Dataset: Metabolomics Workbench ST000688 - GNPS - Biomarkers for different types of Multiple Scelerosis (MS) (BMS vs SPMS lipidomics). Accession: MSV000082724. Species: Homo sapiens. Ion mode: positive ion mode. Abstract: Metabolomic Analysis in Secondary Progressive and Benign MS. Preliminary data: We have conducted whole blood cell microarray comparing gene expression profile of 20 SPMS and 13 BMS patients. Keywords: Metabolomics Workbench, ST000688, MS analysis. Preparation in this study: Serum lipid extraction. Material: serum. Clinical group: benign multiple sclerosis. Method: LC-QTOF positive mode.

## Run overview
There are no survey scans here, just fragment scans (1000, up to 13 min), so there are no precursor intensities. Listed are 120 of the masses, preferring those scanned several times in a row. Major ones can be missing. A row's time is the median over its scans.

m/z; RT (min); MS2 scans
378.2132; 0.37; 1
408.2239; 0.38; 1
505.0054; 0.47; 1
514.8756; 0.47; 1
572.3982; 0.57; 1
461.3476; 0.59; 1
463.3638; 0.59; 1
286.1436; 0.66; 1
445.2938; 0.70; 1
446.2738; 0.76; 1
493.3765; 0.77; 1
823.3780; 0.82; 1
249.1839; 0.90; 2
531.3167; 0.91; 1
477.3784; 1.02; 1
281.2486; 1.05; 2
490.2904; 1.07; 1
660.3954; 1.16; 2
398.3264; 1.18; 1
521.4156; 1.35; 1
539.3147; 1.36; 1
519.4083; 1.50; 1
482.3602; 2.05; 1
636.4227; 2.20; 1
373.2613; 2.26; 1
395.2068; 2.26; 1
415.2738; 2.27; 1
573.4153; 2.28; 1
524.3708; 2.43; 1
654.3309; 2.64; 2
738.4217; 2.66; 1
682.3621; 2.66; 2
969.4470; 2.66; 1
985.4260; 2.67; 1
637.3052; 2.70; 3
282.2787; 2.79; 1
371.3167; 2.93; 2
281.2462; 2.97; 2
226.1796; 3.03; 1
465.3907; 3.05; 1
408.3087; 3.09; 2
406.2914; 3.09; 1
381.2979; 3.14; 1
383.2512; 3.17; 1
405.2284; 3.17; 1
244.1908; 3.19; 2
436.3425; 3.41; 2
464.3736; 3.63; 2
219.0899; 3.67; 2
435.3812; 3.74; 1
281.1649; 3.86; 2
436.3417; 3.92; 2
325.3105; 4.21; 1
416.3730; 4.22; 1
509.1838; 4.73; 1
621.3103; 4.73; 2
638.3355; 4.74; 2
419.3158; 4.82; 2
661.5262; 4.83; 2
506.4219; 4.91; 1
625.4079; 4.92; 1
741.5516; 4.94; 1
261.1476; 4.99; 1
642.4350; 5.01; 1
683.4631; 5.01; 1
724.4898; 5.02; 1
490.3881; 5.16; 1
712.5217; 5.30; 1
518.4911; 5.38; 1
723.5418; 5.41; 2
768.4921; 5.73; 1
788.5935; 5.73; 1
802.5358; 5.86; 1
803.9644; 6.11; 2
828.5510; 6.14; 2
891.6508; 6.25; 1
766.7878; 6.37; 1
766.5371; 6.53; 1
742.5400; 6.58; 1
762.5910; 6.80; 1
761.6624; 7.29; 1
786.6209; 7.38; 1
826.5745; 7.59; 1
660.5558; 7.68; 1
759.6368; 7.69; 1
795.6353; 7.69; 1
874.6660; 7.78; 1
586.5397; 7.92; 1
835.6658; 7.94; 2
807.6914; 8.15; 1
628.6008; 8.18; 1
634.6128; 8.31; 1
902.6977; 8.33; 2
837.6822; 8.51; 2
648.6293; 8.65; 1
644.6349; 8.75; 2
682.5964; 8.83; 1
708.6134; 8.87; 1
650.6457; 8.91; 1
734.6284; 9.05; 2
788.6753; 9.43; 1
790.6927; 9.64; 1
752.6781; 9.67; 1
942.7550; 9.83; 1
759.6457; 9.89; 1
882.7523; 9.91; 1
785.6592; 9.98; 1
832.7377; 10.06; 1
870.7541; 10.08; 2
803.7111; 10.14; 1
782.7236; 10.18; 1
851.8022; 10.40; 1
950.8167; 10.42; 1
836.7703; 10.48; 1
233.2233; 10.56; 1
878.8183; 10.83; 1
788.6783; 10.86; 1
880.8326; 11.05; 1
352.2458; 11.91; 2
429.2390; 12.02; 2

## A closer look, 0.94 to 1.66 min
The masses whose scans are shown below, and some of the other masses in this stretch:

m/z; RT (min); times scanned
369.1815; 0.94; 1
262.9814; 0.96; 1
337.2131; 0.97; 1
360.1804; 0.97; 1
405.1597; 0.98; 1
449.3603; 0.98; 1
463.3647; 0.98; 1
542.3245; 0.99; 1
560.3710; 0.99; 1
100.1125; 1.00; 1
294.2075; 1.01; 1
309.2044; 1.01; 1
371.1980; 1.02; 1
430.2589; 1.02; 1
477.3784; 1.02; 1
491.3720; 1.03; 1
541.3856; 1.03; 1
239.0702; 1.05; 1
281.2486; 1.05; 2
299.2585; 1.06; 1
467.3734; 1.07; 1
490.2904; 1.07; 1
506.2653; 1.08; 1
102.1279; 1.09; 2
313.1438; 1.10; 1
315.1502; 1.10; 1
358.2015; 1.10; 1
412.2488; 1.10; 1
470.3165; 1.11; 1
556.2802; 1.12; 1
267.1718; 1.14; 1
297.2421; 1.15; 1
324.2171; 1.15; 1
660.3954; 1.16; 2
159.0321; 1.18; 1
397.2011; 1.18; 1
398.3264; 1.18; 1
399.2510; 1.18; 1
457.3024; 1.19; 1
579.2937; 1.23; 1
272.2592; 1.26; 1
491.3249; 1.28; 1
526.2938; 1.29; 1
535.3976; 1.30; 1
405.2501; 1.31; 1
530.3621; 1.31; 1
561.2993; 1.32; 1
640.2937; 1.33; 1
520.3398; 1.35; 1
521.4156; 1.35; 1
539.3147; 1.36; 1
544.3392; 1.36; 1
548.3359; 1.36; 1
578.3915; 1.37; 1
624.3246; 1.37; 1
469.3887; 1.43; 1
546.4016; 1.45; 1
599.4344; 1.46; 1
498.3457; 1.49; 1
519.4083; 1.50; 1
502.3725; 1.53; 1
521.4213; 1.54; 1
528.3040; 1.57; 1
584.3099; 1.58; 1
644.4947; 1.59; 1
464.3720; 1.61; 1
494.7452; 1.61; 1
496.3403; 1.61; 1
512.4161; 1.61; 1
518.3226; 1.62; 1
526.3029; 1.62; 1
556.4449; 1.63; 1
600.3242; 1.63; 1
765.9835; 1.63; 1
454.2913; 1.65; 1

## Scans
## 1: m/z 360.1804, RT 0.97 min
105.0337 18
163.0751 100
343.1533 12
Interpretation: Tentatively Di(propylene glycol) dibenzoate, CC(COCC(C)OC(=O)c1ccccc1)OC(=O)c1ccccc1 or a related isomer (C20H22O5, [M+NH4]+).
Peak assignments: 105.0337 = C7H5O+; 163.0751 = C10H11O2+; 343.1533 = C20H23O5+ loss of NH3
Candidates for C20H22O5 [M+NH4]+, with the chance of each: Di(propylene glycol) dibenzoate, CC(COCC(C)OC(=O)c1ccccc1)OC(=O)c1ccccc1 0.29; 2-(2-benzoyloxypropoxy)propyl benzoate, CC(COC(=O)c1ccccc1)OCC(C)OC(=O)c1ccccc1 0.10; 2-(1-benzoyloxypropan-2-yloxy)propyl benzoate, CC(COC(=O)c1ccccc1)OC(C)COC(=O)c1ccccc1 0.08; 3-(3-benzoyloxypropoxy)propyl benzoate, O=C(OCCCOCCCOC(=O)c1ccccc1)c1ccccc1 0.07; none of these 0.46

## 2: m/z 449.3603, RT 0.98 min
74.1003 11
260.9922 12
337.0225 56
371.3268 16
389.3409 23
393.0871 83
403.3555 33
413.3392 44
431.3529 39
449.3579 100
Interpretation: Precursor loses 2 H2O to 413.3392, CH2O2 to 403.3555, C2H4O2 to 389.3409.

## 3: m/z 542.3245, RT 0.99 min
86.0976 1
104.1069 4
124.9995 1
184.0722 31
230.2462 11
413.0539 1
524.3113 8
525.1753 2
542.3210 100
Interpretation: Lipid: LPC 20:5 (C28H48NO7P, [M+H]+).
Peak assignments: 104.1069 = C5H14NO+; 124.9995 = C2H6O4P+; 184.0722 = C5H15NO4P+; 230.2462 = C14H32NO+; 524.3113 = C28H47NO6P+ loss of H2O; 542.3210 = C28H49NO7P+ (precursor)

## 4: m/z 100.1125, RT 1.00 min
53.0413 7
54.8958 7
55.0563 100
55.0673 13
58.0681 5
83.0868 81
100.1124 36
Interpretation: Ion formula C6H14N+; adduct and structure open.

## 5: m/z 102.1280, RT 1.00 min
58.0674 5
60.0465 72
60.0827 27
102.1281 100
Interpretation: Ion formula probably C6H16N+.

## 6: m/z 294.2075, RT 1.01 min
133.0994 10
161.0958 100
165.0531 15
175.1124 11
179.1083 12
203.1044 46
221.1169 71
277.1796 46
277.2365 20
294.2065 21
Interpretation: Ion formula C17H28NO3+; adduct and structure open.
Peak assignments: 161.0958 = C11H13O+; 175.1124 = C12H15O+; 221.1169 = C13H17O3+ loss of C4H11N; 277.1796 = C17H25O3+ loss of NH3; 294.2065 = C17H28NO3+ (precursor)

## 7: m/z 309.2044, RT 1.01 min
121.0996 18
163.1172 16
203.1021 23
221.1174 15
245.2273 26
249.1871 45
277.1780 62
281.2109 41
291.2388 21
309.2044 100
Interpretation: Ion formula probably C18H29O4+. A better scan would help confirm this.

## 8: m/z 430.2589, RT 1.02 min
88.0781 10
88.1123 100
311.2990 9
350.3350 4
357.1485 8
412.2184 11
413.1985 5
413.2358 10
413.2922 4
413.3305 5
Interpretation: Fragments with one fitting formula: 88.1123 C5H14N+. Tentative formulas, best first: C25H36NO5+ 0.14.

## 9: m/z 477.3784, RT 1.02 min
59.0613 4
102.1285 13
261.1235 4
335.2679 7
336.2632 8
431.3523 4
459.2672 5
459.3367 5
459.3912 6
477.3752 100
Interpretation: Fragments with one fitting formula: 102.1285 C6H16N+, 59.0613 C2H7N2+.

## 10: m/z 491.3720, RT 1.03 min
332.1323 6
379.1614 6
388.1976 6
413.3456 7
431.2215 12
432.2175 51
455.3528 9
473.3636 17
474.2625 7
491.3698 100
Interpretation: Ion formula probably C30H51O5+. A better scan would help confirm this.

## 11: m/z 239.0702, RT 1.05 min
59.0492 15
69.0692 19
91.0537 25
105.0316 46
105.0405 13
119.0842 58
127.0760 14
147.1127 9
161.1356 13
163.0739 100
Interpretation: Ion formula C15H11O3+; adduct and structure open. A better scan would help confirm this.

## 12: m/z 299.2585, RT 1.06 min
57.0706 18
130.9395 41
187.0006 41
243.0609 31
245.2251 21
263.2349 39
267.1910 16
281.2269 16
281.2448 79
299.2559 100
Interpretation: Ion formula probably C18H35O3+. A better scan would help confirm this.

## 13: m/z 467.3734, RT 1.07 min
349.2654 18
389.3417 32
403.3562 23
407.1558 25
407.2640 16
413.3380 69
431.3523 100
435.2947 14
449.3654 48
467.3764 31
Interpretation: Ion formula probably C28H51O5+.
Peak assignments: 389.3417 = C26H45O2+ loss of C2H6O3; 403.3562 = C27H47O2+ loss of CH2O2 + H2O; 413.3380 = C28H45O2+ loss of 3 H2O; 431.3523 = C28H47O3+ loss of 2 H2O; 467.3764 = C28H51O5+ (precursor)

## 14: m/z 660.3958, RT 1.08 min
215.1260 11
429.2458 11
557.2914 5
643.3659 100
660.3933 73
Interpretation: [M+NH4]+ of C33H54O12; best candidate, uncertain: CC1(C)COC(=O)CCCCC(=O)OCC(C)(C)COC(=O)CCCCC(=O)OCC(C)(C)COC(=O)CCCCC(=O)OC1.
Peak assignments: 215.1260 = C11H19O4+; 429.2458 = C22H37O8+; 557.2914 = C28H45O11+; 643.3659 = C33H55O12+ loss of NH3; 660.3933 = C33H58NO12+ (precursor)
Candidates for C33H54O12 [M+NH4]+, with the chance of each: CC1(C)COC(=O)CCCCC(=O)OCC(C)(C)COC(=O)CCCCC(=O)OCC(C)(C)COC(=O)CCCCC(=O)OC1 0.55; CC1CCOC(=O)CCCCC(=O)OCC(C)(C)COC(=O)CCCCC(=O)OCC(C)(C)COC(=O)CCCCC(=O)OC1 (in silico) 0.03; none of these 0.42

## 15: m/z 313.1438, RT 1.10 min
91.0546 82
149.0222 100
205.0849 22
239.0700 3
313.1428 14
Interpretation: Tentatively Benzyl butyl phthalate, CCCCOC(=O)c1ccccc1C(=O)OCc1ccccc1 or a related isomer (C19H20O4, [M+H]+). Class: Benzene and substituted derivatives.
Peak assignments: 91.0546 = C7H7+; 149.0222 = C8H5O3+; 205.0849 = C12H13O3+; 313.1428 = C19H21O4+ (precursor)

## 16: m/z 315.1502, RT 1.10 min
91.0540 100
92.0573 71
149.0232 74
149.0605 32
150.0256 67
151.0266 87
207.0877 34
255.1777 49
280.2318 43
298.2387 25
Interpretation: Fragments with one fitting formula: 91.0540 C7H7+. Possible markers: 91.0540 (benzyl or tropylium).

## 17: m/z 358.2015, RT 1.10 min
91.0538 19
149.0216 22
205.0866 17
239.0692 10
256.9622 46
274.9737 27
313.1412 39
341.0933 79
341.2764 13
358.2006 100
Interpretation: Ion formula probably C21H28NO4+. This spectrum alone may not be enough to confirm it.

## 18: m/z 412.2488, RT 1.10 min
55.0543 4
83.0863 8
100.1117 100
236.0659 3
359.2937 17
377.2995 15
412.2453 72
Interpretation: Fragments with one fitting formula: 100.1117 C6H14N+, 83.0863 C6H11+. Tentative formulas, best first: C25H34NO4+ 0.47.

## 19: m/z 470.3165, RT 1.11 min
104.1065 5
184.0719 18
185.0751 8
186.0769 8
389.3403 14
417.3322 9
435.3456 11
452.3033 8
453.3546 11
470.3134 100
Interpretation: Precursor loses H2O to 452.3033. Fragments with one fitting formula: 104.1065 C5H14NO+. Possible markers: 104.1065 (choline).

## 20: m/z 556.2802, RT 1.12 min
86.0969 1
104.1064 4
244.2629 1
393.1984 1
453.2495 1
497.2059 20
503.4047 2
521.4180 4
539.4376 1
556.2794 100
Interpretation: Precursor loses C3H9N to 497.2059. Fragments with one fitting formula: 104.1064 C5H14NO+, 86.0969 C5H12N+. Possible markers: 104.1064 (choline).

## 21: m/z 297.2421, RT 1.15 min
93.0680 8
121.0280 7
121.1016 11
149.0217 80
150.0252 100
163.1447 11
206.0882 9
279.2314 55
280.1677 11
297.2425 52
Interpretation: Ion formula C18H33O3+; adduct and structure open. A better scan would help confirm this.

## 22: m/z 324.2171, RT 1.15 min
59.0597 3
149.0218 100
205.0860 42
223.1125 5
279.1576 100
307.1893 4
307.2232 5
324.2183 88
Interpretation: Ion formula C18H30NO4+; adduct and structure open. A better scan would help confirm this.

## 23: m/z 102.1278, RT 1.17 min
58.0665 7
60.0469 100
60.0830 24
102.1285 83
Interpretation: Ion formula probably C6H16N+.

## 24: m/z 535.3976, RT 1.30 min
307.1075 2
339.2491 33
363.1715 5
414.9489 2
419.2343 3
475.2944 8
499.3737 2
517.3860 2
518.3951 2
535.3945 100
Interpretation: C30H56NaO6+; most likely C30H56O6 as [M+Na]+. No structure assigned. Another ion of the same compound would help confirm this.
Peak assignments: 339.2491 = C18H36NaO4+; 517.3860 = C30H54NaO5+ loss of H2O; 535.3945 = C30H56NaO6+ (precursor)

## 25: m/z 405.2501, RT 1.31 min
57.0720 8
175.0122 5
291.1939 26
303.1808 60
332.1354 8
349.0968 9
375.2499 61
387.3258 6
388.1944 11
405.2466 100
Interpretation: C21H33N4O4+; most likely C21H32N4O4 as [M+H]+. No structure assigned.

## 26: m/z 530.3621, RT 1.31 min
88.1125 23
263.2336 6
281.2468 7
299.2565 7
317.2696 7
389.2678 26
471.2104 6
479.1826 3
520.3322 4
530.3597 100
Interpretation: Fragments with one fitting formula: 88.1125 C5H14N+. Tentative formulas, best first: C35H48NO3+ 0.30.

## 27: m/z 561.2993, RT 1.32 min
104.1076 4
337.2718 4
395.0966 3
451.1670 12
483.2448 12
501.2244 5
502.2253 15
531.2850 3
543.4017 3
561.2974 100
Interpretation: Precursor loses C3H9N to 502.2253. Fragments with one fitting formula: 104.1076 C5H14NO+. Possible markers: 104.1076 (choline).

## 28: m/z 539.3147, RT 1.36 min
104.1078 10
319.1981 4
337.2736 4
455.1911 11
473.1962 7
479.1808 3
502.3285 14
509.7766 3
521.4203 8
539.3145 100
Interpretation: Fragments with one fitting formula: 104.1078 C5H14NO+. Possible markers: 104.1078 (choline).

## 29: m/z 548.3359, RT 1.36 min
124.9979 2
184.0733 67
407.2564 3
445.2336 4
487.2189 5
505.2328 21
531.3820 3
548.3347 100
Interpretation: Ion formula probably C27H51NO8P+.
Peak assignments: 184.0733 = C5H15NO4P+; 445.2336 = C22H38O7P+; 548.3347 = C27H51NO8P+ (precursor)

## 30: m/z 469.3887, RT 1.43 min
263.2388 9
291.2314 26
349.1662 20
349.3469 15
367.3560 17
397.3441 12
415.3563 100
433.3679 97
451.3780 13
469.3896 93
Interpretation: C28H53O5+; most likely C28H52O5 as [M+H]+. No structure assigned.
Peak assignments: 349.3469 = C24H45O+; 367.3560 = C24H47O2+; 397.3441 = C28H45O+; 415.3563 = C28H47O2+ loss of 3 H2O; 433.3679 = C28H49O3+ loss of 2 H2O; 451.3780 = C28H51O4+ loss of H2O; 469.3896 = C28H53O5+ (precursor)

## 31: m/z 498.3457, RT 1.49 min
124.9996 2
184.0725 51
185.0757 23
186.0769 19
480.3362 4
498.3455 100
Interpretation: Ion formula probably C24H51NO7P+. The selected precursor is its M+2 isotope peak.

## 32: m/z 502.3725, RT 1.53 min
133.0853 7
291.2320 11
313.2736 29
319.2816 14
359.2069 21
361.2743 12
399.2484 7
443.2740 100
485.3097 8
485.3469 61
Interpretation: Ion formula probably C27H52NO7+.
Peak assignments: 313.2736 = C19H37O3+; 319.2816 = C18H39O4+; 359.2069 = C18H31O7+; 485.3469 = C27H49O7+ loss of NH3
Candidates for C27H48O7 [M+NH4]+, with the chance of each: CCCCCCCCCc1ccc(OCCOCCOCCOCCOCCOCCO)cc1 0.38; none of these 0.62

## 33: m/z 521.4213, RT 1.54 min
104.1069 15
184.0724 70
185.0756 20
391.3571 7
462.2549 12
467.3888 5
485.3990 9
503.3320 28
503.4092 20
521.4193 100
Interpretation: Precursor loses H2O to 503.4092, 2 H2O to 485.3990. Fragments with one fitting formula: 104.1069 C5H14NO+. Possible markers: 104.1069 (choline).

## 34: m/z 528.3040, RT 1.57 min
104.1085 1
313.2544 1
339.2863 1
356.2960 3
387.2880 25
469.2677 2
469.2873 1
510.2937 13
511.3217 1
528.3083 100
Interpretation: Likely the lipid LPE 22:5 (C27H46NO7P, [M+H]+).
Peak assignments: 339.2863 = C21H39O3+; 356.2960 = C24H38NO+; 387.2880 = C25H39O3+; 469.2677 = C25H42O6P+ loss of C2H5NO; 510.2937 = C27H45NO6P+ loss of H2O; 528.3083 = C27H47NO7P+ (precursor)

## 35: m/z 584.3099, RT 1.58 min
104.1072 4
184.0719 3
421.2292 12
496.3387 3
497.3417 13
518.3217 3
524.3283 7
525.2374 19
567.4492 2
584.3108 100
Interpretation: Ion formula probably C28H52KNO7P+. Another ion of the same compound would help confirm this.
Peak assignments: 104.1072 = C5H14NO+; 525.2374 = C25H43KO7P+ loss of C3H9N; 584.3108 = C28H52KNO7P+ (precursor)

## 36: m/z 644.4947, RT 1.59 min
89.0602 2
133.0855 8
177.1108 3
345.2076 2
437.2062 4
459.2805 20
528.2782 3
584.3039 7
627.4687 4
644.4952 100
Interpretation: C32H70NO11+; most likely C32H66O11 as [M+NH4]+. No structure assigned. Class: Organooxygen compounds.
Peak assignments: 89.0602 = C4H9O2+; 133.0855 = C6H13O3+; 177.1108 = C8H17O4+; 459.2805 = C20H43O11+; 627.4687 = C32H67O11+ loss of NH3; 644.4952 = C32H70NO11+ (precursor)
Candidates for C32H66O11 [M+NH4]+, with the chance of each: CCCCCCCCCCCCOCCOCCOCCOCCOCCOCCOCCOCCOCCOCCO 0.35; CCCCCCCCCCC(C)OCCOCCOCCOCCOCCOCCOCCOCCOCCOCCO (in silico) 0.03; none of these 0.62

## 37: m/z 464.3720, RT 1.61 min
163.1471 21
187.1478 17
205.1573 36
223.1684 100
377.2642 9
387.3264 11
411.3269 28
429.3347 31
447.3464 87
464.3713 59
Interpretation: Ion formula probably C28H50NO4+.
Peak assignments: 163.1471 = C12H19+; 187.1478 = C14H19+; 205.1573 = C14H21O+; 223.1684 = C14H23O2+; 387.3264 = C26H43O2+ loss of C2H7NO2; 411.3269 = C28H43O2+ loss of 2 H2O + NH3; 429.3347 = C28H45O3+ loss of H2O + NH3; 447.3464 = C28H47O4+ loss of NH3; 464.3713 = C28H50NO4+ (precursor)

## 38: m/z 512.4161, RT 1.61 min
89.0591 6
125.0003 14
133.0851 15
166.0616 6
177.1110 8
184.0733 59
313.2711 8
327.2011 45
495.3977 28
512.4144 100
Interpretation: Fragments with one fitting formula: 89.0591 C4H9O2+.

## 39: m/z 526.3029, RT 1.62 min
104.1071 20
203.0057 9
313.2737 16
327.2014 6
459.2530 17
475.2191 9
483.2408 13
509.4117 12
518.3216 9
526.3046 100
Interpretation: Fragments with one fitting formula: 104.1071 C5H14NO+. Possible markers: 104.1071 (choline).

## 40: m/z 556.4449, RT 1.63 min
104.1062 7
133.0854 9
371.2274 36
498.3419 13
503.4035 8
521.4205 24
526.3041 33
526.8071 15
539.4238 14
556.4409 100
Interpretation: Ion formula C28H62NO9+; adduct and structure open. A better scan would help confirm this.

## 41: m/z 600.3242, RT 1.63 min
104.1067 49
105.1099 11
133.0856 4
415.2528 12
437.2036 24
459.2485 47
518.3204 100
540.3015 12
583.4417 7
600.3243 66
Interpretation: Precursor loses C2H4O2 to 540.3015. Fragments with one fitting formula: 104.1067 C5H14NO+. Possible markers: 104.1067 (choline).

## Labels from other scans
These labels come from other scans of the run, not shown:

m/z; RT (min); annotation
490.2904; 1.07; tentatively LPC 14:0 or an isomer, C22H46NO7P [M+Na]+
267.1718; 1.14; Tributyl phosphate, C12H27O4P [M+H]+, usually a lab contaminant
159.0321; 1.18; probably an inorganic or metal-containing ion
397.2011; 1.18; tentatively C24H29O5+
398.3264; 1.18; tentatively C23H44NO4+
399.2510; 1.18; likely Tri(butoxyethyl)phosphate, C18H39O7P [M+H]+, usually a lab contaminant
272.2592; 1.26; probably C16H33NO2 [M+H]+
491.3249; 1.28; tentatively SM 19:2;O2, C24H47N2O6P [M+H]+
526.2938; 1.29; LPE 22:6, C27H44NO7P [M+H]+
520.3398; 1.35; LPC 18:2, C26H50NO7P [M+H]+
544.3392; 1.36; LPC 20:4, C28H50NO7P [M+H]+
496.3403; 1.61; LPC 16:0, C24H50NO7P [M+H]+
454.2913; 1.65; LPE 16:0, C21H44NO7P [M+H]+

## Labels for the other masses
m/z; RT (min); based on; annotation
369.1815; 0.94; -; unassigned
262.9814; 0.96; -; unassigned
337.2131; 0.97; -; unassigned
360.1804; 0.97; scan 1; tentatively Di(propylene glycol) dibenzoate or an isomer, C20H22O5 [M+NH4]+, usually a lab contaminant
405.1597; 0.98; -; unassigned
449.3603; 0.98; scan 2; unassigned
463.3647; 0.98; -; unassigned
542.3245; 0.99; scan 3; LPC 20:5, C28H48NO7P [M+H]+
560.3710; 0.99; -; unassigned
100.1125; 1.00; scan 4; probably C6H14N+
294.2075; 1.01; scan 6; C17H28NO3+
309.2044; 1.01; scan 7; tentatively C18H29O4+
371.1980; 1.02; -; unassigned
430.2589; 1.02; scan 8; unassigned
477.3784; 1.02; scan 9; unassigned
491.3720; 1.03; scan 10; tentatively C30H51O5+
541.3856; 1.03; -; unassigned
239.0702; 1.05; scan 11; probably C15H11O3+
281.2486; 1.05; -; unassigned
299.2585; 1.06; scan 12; tentatively C18H35O3+
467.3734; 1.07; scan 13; tentatively C28H51O5+
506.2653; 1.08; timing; probably [M+K]+ of the molecule that gives 490.2904 (tentatively LPC 14:0 or an isomer)
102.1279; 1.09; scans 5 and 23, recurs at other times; tentatively C6H16N+ (perhaps background, or a peak's tail)
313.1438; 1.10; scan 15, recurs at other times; tentatively Benzyl butyl phthalate or an isomer, C19H20O4 [M+H]+, usually a lab contaminant (perhaps background, or a peak's tail)
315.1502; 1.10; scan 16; unassigned
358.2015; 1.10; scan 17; tentatively C21H28NO4+
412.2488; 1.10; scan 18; unassigned
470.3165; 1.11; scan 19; unassigned
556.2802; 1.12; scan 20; unassigned
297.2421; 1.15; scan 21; probably C18H33O3+
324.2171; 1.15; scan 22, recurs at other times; probably C18H30NO4+ (perhaps background, or a peak's tail)
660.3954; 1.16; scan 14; tentatively CC1(C)COC(=O)CCCCC(=O)OCC(C)(C)COC(=O)CCCCC(=O)OCC(C)(C)COC(=O)CCCCC(=O)OC1, C33H54O12 [M+NH4]+, usually a lab contaminant
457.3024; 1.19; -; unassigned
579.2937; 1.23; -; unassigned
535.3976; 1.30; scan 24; probably C30H56O6 [M+Na]+
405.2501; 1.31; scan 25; probably C21H32N4O4 [M+H]+
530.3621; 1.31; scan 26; unassigned
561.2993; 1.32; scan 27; unassigned
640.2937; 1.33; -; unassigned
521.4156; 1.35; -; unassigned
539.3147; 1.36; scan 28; unassigned
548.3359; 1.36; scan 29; tentatively C27H51NO8P+
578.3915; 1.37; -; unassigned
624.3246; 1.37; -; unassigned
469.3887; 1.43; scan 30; probably C28H52O5 [M+H]+
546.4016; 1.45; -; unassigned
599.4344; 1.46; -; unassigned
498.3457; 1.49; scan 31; perhaps an isotope peak of C24H51NO7P+
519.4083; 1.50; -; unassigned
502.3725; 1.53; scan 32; tentatively C27H52NO7+
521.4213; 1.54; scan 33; unassigned
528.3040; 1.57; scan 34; likely LPE 22:5, C27H46NO7P [M+H]+
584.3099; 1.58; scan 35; tentatively C28H52KNO7P+
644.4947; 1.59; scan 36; probably C32H66O11 [M+NH4]+
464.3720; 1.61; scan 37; tentatively C28H50NO4+
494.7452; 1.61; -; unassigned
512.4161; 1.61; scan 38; unassigned
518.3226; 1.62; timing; probably [M+Na]+ of the molecule that gives 496.3403 (LPC 16:0)
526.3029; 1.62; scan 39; unassigned
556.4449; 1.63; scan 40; probably C28H62NO9+
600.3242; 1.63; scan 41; unassigned
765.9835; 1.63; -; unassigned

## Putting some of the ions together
- At 1.07 min, 2 masses probably come from one molecule, tentatively LPC 14:0 or an isomer (C22H46NO7P): 490.2904 [M+Na]+ and 506.2653 [M+K]+.
- At 1.61 min, 2 masses probably come from one molecule, LPC 16:0 (C24H50NO7P): 496.3403 [M+H]+ and 518.3226 [M+Na]+.